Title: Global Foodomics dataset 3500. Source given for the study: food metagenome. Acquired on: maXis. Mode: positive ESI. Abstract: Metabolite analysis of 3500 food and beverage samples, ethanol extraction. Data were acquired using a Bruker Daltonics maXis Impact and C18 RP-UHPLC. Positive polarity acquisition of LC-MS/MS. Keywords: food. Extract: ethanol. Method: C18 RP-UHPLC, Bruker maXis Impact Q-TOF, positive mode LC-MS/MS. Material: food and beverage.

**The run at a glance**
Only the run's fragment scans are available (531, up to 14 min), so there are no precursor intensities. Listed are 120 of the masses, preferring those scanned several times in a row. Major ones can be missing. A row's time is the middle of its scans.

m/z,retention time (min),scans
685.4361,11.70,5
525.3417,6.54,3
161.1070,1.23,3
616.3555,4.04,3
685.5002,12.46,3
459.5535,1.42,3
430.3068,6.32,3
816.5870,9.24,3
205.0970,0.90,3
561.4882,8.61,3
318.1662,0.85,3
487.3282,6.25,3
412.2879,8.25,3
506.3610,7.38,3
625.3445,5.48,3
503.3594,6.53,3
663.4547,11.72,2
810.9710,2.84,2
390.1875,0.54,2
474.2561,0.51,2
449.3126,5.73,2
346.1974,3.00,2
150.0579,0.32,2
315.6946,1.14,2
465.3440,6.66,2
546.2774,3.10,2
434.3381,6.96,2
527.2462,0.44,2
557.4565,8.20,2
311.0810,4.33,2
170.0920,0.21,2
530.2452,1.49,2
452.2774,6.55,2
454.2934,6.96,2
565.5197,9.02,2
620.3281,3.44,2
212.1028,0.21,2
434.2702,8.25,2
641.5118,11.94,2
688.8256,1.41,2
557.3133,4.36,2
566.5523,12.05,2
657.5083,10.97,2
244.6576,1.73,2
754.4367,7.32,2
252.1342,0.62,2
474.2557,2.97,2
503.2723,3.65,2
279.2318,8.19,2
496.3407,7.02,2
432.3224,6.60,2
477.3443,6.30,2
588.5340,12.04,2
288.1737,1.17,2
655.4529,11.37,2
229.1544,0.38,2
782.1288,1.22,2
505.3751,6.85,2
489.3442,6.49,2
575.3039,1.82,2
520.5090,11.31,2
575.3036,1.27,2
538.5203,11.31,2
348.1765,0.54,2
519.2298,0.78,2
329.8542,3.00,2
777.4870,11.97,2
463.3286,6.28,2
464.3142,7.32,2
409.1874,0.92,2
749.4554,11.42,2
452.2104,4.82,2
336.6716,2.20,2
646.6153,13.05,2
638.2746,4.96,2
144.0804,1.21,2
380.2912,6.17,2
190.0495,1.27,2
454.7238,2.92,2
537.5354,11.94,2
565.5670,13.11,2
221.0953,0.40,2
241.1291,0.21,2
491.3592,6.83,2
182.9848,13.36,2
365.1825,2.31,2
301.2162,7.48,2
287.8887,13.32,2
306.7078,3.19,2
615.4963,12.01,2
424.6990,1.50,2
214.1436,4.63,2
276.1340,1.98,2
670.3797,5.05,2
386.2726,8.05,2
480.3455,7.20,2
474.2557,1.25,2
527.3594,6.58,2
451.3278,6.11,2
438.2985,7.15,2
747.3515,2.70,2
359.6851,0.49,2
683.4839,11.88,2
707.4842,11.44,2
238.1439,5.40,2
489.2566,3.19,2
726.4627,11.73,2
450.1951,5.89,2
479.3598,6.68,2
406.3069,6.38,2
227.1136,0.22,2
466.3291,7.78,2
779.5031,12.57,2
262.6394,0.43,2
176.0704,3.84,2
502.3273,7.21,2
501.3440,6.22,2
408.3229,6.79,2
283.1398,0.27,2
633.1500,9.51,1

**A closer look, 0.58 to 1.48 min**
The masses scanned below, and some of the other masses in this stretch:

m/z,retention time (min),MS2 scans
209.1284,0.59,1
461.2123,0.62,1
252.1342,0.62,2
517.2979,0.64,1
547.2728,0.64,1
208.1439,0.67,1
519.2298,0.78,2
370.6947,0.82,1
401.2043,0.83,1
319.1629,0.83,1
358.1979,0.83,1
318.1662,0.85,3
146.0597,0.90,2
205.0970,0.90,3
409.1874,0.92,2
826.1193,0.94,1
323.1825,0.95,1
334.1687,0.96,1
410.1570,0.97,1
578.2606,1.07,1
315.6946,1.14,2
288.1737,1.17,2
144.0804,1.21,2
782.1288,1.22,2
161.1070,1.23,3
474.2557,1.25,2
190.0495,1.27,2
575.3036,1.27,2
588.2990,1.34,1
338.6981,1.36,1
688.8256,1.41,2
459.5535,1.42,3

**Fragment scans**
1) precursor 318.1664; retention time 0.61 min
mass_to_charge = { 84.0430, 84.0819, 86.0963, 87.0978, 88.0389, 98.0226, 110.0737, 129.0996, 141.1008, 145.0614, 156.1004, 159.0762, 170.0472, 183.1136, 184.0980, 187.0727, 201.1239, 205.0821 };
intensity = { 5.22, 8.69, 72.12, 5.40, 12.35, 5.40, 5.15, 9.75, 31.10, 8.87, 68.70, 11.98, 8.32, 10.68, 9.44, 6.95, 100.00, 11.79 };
Ion C13H24N3O6+, likely [M+H]+ of C13H23N3O6; structure open.
Structure candidates for C13H23N3O6 [M+H]+, most likely first:
- Asp-Leu-Ala, CC(C)CC(NC(=O)C(N)CC(=O)O)C(=O)NC(C)C(=O)O: 0.08
- Asp-Ile-Ala, CCC(C)C(NC(=O)C(N)CC(=O)O)C(=O)NC(C)C(=O)O: 0.07
- none of these: 0.85

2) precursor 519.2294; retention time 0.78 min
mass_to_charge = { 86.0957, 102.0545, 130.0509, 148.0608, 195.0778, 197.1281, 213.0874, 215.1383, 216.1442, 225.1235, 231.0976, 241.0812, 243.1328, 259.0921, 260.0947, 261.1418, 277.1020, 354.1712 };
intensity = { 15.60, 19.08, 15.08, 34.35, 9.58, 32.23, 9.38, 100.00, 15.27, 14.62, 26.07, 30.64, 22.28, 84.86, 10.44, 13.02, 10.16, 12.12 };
Ion C21H35N4O11+, likely [M+H]+ of C21H34N4O11; structure open. Class: Polypeptides.
Structure candidates for C21H34N4O11 [M+H]+, most likely first:
- CC(C)CC(NC(=O)C(N)CCC(=O)O)C(=O)NC(CCC(=O)O)C(=O)NC(CCC(=O)O)C(=O)O (in silico): 0.15
- none of these: 0.85

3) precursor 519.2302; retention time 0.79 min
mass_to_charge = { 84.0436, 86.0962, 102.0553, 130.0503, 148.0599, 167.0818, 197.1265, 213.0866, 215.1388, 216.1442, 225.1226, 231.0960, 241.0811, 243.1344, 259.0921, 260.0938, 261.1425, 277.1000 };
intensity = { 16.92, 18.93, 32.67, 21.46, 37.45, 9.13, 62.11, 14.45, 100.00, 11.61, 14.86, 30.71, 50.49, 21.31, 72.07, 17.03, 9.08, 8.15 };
Assigned ions: 259.0921 C10H15N2O6+, 241.0811 C10H13N2O5+, 215.1388 C10H19N2O3+, 148.0599 C5H10NO4+. Ion C21H35N4O11+, likely [M+H]+ of C21H34N4O11; structure open. Class: Polypeptides.
Structure candidates for C21H34N4O11 [M+H]+, most likely first:
- CC(C)CC(NC(=O)C(N)CCC(=O)O)C(=O)NC(CCC(=O)O)C(=O)NC(CCC(=O)O)C(=O)O (in silico): 0.15
- none of these: 0.85

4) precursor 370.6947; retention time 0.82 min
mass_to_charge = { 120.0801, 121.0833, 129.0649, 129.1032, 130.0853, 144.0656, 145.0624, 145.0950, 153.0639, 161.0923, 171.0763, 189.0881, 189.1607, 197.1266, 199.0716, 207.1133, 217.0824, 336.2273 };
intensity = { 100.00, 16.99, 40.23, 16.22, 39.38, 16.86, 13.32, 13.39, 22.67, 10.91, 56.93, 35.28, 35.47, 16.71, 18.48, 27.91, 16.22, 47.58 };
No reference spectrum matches. Formula: undetermined. Small ions: 144.0656 C6H10NO3+, 129.0649 C5H9N2O2+, 120.0801 C8H10N+.

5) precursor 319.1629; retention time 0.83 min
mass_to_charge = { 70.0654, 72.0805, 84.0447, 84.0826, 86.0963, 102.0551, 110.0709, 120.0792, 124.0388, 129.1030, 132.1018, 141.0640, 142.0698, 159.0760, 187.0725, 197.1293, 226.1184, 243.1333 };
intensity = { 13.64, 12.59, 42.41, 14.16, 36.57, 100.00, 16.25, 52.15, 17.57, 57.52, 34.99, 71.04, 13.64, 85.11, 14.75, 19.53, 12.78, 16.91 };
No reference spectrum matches. Formula: undetermined. Small ions: 159.0760 C6H11N2O3+, 110.0709 C5H8N3+, 102.0551 C4H8NO2+, 86.0963 C5H12N+, 84.0447 C4H6NO+.

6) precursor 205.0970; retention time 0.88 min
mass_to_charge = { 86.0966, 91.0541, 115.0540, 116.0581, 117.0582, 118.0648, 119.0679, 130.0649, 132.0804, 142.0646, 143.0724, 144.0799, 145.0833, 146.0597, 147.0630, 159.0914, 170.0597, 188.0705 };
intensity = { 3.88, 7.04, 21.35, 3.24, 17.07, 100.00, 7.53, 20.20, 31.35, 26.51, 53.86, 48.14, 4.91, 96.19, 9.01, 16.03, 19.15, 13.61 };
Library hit: Tryptophan; C11H12N2O2; [M+H]+; NC(Cc1c[nH]c2ccccc12)C(=O)O.

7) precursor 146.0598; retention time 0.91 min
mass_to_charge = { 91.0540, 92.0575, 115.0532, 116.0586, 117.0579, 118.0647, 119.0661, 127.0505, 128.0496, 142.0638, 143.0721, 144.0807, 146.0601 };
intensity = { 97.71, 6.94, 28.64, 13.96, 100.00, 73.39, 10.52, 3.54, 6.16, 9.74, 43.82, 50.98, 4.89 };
Ion formula C9H8NO+; adduct and structure open. Class: Indoles and derivatives. May be an in-source fragment.

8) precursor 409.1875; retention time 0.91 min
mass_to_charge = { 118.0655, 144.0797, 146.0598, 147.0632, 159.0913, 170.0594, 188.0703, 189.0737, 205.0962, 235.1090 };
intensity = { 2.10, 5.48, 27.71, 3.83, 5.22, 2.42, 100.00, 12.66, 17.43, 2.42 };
Appears at about the same time as scan 6, and together they fit one molecule, C11H12N2O2, as [M+H]+ there and [2M+H]+ here. The ion is then C22H25N4O4+.

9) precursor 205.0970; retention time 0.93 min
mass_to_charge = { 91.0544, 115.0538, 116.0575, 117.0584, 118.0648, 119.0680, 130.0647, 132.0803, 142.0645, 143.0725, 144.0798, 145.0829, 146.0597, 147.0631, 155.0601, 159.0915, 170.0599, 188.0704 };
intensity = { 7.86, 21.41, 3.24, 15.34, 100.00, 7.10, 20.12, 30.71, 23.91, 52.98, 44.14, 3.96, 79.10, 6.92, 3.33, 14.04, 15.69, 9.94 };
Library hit: Tryptophan; C11H12N2O2; [M+H]+; NC(Cc1c[nH]c2ccccc12)C(=O)O. Belongs to Organoheterocyclic compounds > Indoles and derivatives.

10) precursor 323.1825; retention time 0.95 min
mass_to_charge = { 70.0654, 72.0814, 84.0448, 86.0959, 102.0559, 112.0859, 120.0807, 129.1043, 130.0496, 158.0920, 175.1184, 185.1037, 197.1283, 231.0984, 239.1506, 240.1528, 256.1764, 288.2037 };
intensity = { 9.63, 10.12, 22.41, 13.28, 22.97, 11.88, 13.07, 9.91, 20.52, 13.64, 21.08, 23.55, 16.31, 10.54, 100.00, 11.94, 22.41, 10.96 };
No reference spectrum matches. Formula: undetermined. Small ions: 158.0920 C6H12N3O2+, 130.0496 C5H8NO3+, 120.0807 C8H10N+, 86.0959 C5H12N+, 84.0448 C4H6NO+.

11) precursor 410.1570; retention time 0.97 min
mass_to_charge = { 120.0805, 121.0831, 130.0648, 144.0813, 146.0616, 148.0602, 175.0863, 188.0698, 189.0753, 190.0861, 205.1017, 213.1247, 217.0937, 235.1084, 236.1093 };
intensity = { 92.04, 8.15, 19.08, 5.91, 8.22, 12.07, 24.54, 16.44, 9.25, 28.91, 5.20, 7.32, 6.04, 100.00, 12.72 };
Peaks explained: 235.1084 C12H15N2O3+, 190.0861 C11H12NO2+, 188.0698 C11H10NO2+, 175.0863 C10H11N2O+, 130.0648 C9H8N+, 120.0805 C8H10N+. Tentatively Asp-Phe-Glu, NC(CC(=O)O)C(=O)NC(Cc1ccccc1)C(=O)NC(CCC(=O)O)C(=O)O or a related isomer (C18H23N3O8, [M+H]+).

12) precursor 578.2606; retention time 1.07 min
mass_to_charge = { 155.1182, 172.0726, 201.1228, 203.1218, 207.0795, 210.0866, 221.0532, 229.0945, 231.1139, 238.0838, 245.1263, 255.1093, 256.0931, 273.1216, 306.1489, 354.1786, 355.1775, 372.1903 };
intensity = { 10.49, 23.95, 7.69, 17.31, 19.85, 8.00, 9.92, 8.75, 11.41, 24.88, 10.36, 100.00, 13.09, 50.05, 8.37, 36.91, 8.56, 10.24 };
Fragment formulas: 255.1093 C10H15N4O4+, 238.0838 C11H8N7+, 203.1218 C9H19N2OS+. Ion C22H40N7O9S+, likely [M+H]+ of C22H39N7O9S; structure open.

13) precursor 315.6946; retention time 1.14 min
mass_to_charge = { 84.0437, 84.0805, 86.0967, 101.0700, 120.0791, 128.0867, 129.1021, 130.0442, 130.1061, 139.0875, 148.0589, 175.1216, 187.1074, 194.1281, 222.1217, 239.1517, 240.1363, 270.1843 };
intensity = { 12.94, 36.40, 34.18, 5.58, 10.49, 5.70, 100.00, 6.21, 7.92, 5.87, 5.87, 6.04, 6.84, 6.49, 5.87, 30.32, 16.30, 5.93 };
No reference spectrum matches. Formula: undetermined. Small ions: 101.0700 C4H9N2O+, 86.0967 C5H12N+, 84.0805 C5H10N+, 84.0437 C4H6NO+.

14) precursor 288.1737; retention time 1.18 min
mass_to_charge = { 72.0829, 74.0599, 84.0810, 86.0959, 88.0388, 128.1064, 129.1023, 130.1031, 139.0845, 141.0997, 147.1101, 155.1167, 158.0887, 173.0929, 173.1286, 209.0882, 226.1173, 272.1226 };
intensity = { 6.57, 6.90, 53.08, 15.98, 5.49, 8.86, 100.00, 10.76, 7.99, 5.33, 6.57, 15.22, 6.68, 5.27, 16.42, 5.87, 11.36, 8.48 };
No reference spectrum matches. Ranked ion formulas (unconfirmed): C13H26N3O2S+, score 0.10. Small ions: 129.1023 C6H13N2O+, 88.0388 C3H6NO2+, 86.0959 C5H12N+, 84.0810 C5H10N+, 74.0599 C3H8NO+.

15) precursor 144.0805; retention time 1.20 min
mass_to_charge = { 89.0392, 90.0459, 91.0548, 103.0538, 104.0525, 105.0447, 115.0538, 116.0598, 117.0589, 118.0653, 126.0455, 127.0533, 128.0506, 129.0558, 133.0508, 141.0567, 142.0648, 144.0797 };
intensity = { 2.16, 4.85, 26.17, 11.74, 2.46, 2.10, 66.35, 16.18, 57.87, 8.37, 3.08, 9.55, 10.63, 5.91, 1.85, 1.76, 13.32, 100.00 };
Peaks explained: 115.0538 C9H7+, 91.0548 C7H7+. Ion formula C10H10N+; adduct and structure open. Class: Indoles and derivatives.

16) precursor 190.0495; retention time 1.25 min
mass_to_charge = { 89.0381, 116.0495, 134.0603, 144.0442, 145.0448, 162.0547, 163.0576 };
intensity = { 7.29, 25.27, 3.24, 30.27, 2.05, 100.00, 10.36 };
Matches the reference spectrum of Kynurenic acid. Formula C10H7NO3, ion [M+H]+, structure O=C(O)c1cc(=O)c2ccccc2[nH]1. Could also be 1-oxo-1,2-dihydroisoquinoline-3-carboxylic acid (O=C(O)c1cc2ccccc2c(=O)[nH]1). Belongs to Quinolines and derivatives.

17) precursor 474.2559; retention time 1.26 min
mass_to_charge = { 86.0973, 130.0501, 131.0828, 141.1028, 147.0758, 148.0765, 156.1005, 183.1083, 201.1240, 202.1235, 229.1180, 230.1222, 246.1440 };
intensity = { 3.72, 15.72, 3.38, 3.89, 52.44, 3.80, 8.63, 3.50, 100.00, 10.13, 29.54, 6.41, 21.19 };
Ion formula C20H36N5O8+; adduct and structure open.

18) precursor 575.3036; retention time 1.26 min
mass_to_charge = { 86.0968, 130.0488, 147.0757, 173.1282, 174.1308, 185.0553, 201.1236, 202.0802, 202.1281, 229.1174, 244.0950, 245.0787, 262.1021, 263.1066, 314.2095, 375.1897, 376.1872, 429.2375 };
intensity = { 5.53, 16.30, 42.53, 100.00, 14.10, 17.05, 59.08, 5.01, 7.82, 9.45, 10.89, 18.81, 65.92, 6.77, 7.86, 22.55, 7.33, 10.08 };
Fragments: 262.1021 C9H16N3O6+, 245.0787 C10H9N6O2+, 201.1236 C9H17N2O3+, 185.0553 C7H9N2O4+, 173.1282 C8H17N2O2+, 147.0757 C5H11N2O3+. Ion C24H43N6O10+, likely [M+H]+ of C24H42N6O10; structure open. Class: Carboxylic acids and derivatives.

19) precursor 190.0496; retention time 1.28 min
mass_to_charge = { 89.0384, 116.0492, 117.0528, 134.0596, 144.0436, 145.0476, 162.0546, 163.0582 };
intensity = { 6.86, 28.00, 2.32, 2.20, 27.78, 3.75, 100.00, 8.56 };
C10H7NO3, seen as [M+H]+. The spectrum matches Kynurenic acid, O=C(O)c1cc(=O)c2ccccc2[nH]1 (MSI level 2). (Organoheterocyclic compounds / Quinolines and derivatives)

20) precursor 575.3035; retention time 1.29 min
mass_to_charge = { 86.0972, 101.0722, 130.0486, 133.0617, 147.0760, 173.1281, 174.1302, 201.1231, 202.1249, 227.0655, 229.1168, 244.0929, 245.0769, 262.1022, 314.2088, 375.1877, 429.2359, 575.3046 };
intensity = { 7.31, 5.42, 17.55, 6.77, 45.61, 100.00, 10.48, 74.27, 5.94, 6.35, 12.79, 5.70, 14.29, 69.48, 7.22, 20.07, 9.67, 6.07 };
Ion C24H43N6O10+, likely [M+H]+ of C24H42N6O10; structure open. Class: Carboxylic acids and derivatives.

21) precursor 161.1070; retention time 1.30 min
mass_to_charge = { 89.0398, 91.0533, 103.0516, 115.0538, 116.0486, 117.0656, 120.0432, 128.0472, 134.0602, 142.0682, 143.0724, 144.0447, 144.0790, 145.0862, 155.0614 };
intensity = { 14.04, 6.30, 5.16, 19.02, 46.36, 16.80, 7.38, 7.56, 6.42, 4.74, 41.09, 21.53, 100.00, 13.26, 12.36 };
Fragment formulas: 116.0486 C8H6N+, 115.0538 C9H7+, 91.0533 C7H7+. [M+H]+ of C10H12N2, probably Tryptamine, NCCc1c[nH]c2ccccc12.

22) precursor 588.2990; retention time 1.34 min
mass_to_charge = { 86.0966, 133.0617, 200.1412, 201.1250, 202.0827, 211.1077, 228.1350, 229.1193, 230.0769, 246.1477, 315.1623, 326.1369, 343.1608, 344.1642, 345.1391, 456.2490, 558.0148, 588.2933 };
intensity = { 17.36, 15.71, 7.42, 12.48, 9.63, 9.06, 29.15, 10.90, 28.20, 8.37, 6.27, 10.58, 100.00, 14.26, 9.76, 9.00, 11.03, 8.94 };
Ion C24H42N7O10+, likely [M+H]+ of C24H41N7O10; structure open. A better scan would help confirm this.

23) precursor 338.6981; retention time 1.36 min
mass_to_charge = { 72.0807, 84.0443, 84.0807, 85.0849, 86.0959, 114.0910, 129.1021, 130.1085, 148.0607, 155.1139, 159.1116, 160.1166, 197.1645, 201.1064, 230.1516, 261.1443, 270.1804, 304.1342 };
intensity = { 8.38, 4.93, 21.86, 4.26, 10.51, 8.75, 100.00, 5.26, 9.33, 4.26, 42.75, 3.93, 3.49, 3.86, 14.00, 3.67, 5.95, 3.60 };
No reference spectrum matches. Formula: undetermined. Small ions: 86.0959 C5H12N+, 84.0807 C5H10N+, 72.0807 C4H10N+.

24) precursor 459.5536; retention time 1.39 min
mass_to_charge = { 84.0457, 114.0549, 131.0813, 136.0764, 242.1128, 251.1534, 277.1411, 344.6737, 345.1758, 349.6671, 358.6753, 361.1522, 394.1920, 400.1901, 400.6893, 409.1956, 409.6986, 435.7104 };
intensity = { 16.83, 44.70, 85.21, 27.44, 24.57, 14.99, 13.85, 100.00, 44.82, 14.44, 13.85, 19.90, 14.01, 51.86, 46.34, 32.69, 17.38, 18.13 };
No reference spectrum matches. Formula: undetermined. Small ions: 136.0764 C8H10NO+, 131.0813 C5H11N2O2+, 114.0549 C5H8NO2+.

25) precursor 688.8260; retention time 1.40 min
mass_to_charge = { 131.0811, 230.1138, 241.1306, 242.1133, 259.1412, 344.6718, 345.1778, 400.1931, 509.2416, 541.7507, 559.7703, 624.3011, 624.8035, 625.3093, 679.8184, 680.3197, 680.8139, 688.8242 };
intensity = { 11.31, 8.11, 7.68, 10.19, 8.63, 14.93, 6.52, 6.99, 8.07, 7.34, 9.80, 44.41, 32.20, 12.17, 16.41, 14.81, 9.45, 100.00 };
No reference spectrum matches. Formula: undetermined. Small ions: 131.0811 C5H11N2O2+.

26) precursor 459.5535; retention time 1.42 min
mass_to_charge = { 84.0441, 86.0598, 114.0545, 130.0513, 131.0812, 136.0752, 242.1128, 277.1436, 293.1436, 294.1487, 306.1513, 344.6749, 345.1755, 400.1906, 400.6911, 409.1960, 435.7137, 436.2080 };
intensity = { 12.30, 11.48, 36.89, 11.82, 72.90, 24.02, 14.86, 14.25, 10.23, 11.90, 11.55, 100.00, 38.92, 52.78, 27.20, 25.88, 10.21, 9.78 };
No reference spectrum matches. Formula: undetermined. Small ions: 131.0812 C5H11N2O2+, 114.0545 C5H8NO2+, 86.0598 C4H8NO+, 84.0441 C4H6NO+.

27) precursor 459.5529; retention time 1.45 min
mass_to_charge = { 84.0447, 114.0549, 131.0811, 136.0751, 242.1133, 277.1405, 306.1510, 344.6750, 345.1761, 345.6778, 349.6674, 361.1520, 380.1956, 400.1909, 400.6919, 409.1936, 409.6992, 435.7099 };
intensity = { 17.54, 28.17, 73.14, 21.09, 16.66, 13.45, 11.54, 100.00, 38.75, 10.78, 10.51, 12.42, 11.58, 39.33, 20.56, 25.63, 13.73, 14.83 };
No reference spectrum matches. Formula: undetermined. Small ions: 131.0811 C5H11N2O2+, 114.0549 C5H8NO2+, 84.0447 C4H6NO+.

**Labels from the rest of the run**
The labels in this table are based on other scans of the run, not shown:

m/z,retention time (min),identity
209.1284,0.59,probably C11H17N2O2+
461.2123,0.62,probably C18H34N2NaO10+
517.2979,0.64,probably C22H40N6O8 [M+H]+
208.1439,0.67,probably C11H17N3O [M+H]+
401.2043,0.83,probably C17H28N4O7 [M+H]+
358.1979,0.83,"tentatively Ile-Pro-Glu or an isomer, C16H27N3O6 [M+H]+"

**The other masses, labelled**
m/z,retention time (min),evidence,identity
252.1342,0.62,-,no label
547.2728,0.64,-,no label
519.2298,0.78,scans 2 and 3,probably C21H34N4O11 [M+H]+
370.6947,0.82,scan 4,no label
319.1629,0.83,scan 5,no label
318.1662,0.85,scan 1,probably C13H23N3O6 [M+H]+
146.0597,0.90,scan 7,C9H8NO+
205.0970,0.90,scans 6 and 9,"putatively Tryptophan, C11H12N2O2 [M+H]+"
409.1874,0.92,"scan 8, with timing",probably [2M+H]+ of the molecule that gives 205.0970 (putatively Tryptophan)
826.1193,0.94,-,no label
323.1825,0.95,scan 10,no label
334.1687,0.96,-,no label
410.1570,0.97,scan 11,"tentatively Asp-Phe-Glu or an isomer, C18H23N3O8 [M+H]+"
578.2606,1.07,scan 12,probably C22H39N7O9S [M+H]+
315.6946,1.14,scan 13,no label
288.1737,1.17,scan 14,no label
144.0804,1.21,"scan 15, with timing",probably [M+H-NH3]+ of the molecule that gives 161.1070 (likely Tryptamine)
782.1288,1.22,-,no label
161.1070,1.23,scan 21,"likely Tryptamine, C10H12N2 [M+H]+"
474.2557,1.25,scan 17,C20H36N5O8+
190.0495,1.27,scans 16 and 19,"putatively Kynurenic acid or an isomer, C10H7NO3 [M+H]+"
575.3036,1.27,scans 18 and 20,probably C24H42N6O10 [M+H]+
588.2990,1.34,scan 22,probably C24H41N7O10 [M+H]+
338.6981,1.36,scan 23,no label
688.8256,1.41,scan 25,no label
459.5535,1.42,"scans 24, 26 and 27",no label

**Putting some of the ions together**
- At 0.90 min, 2 masses probably come from one molecule, putatively Tryptophan (C11H12N2O2): 205.0970 [M+H]+ and 409.1874 [2M+H]+.
- At 1.23 min, 2 masses probably come from one molecule, likely Tryptamine (C10H12N2): 161.1070 [M+H]+ and 144.0804 [M+H-NH3]+.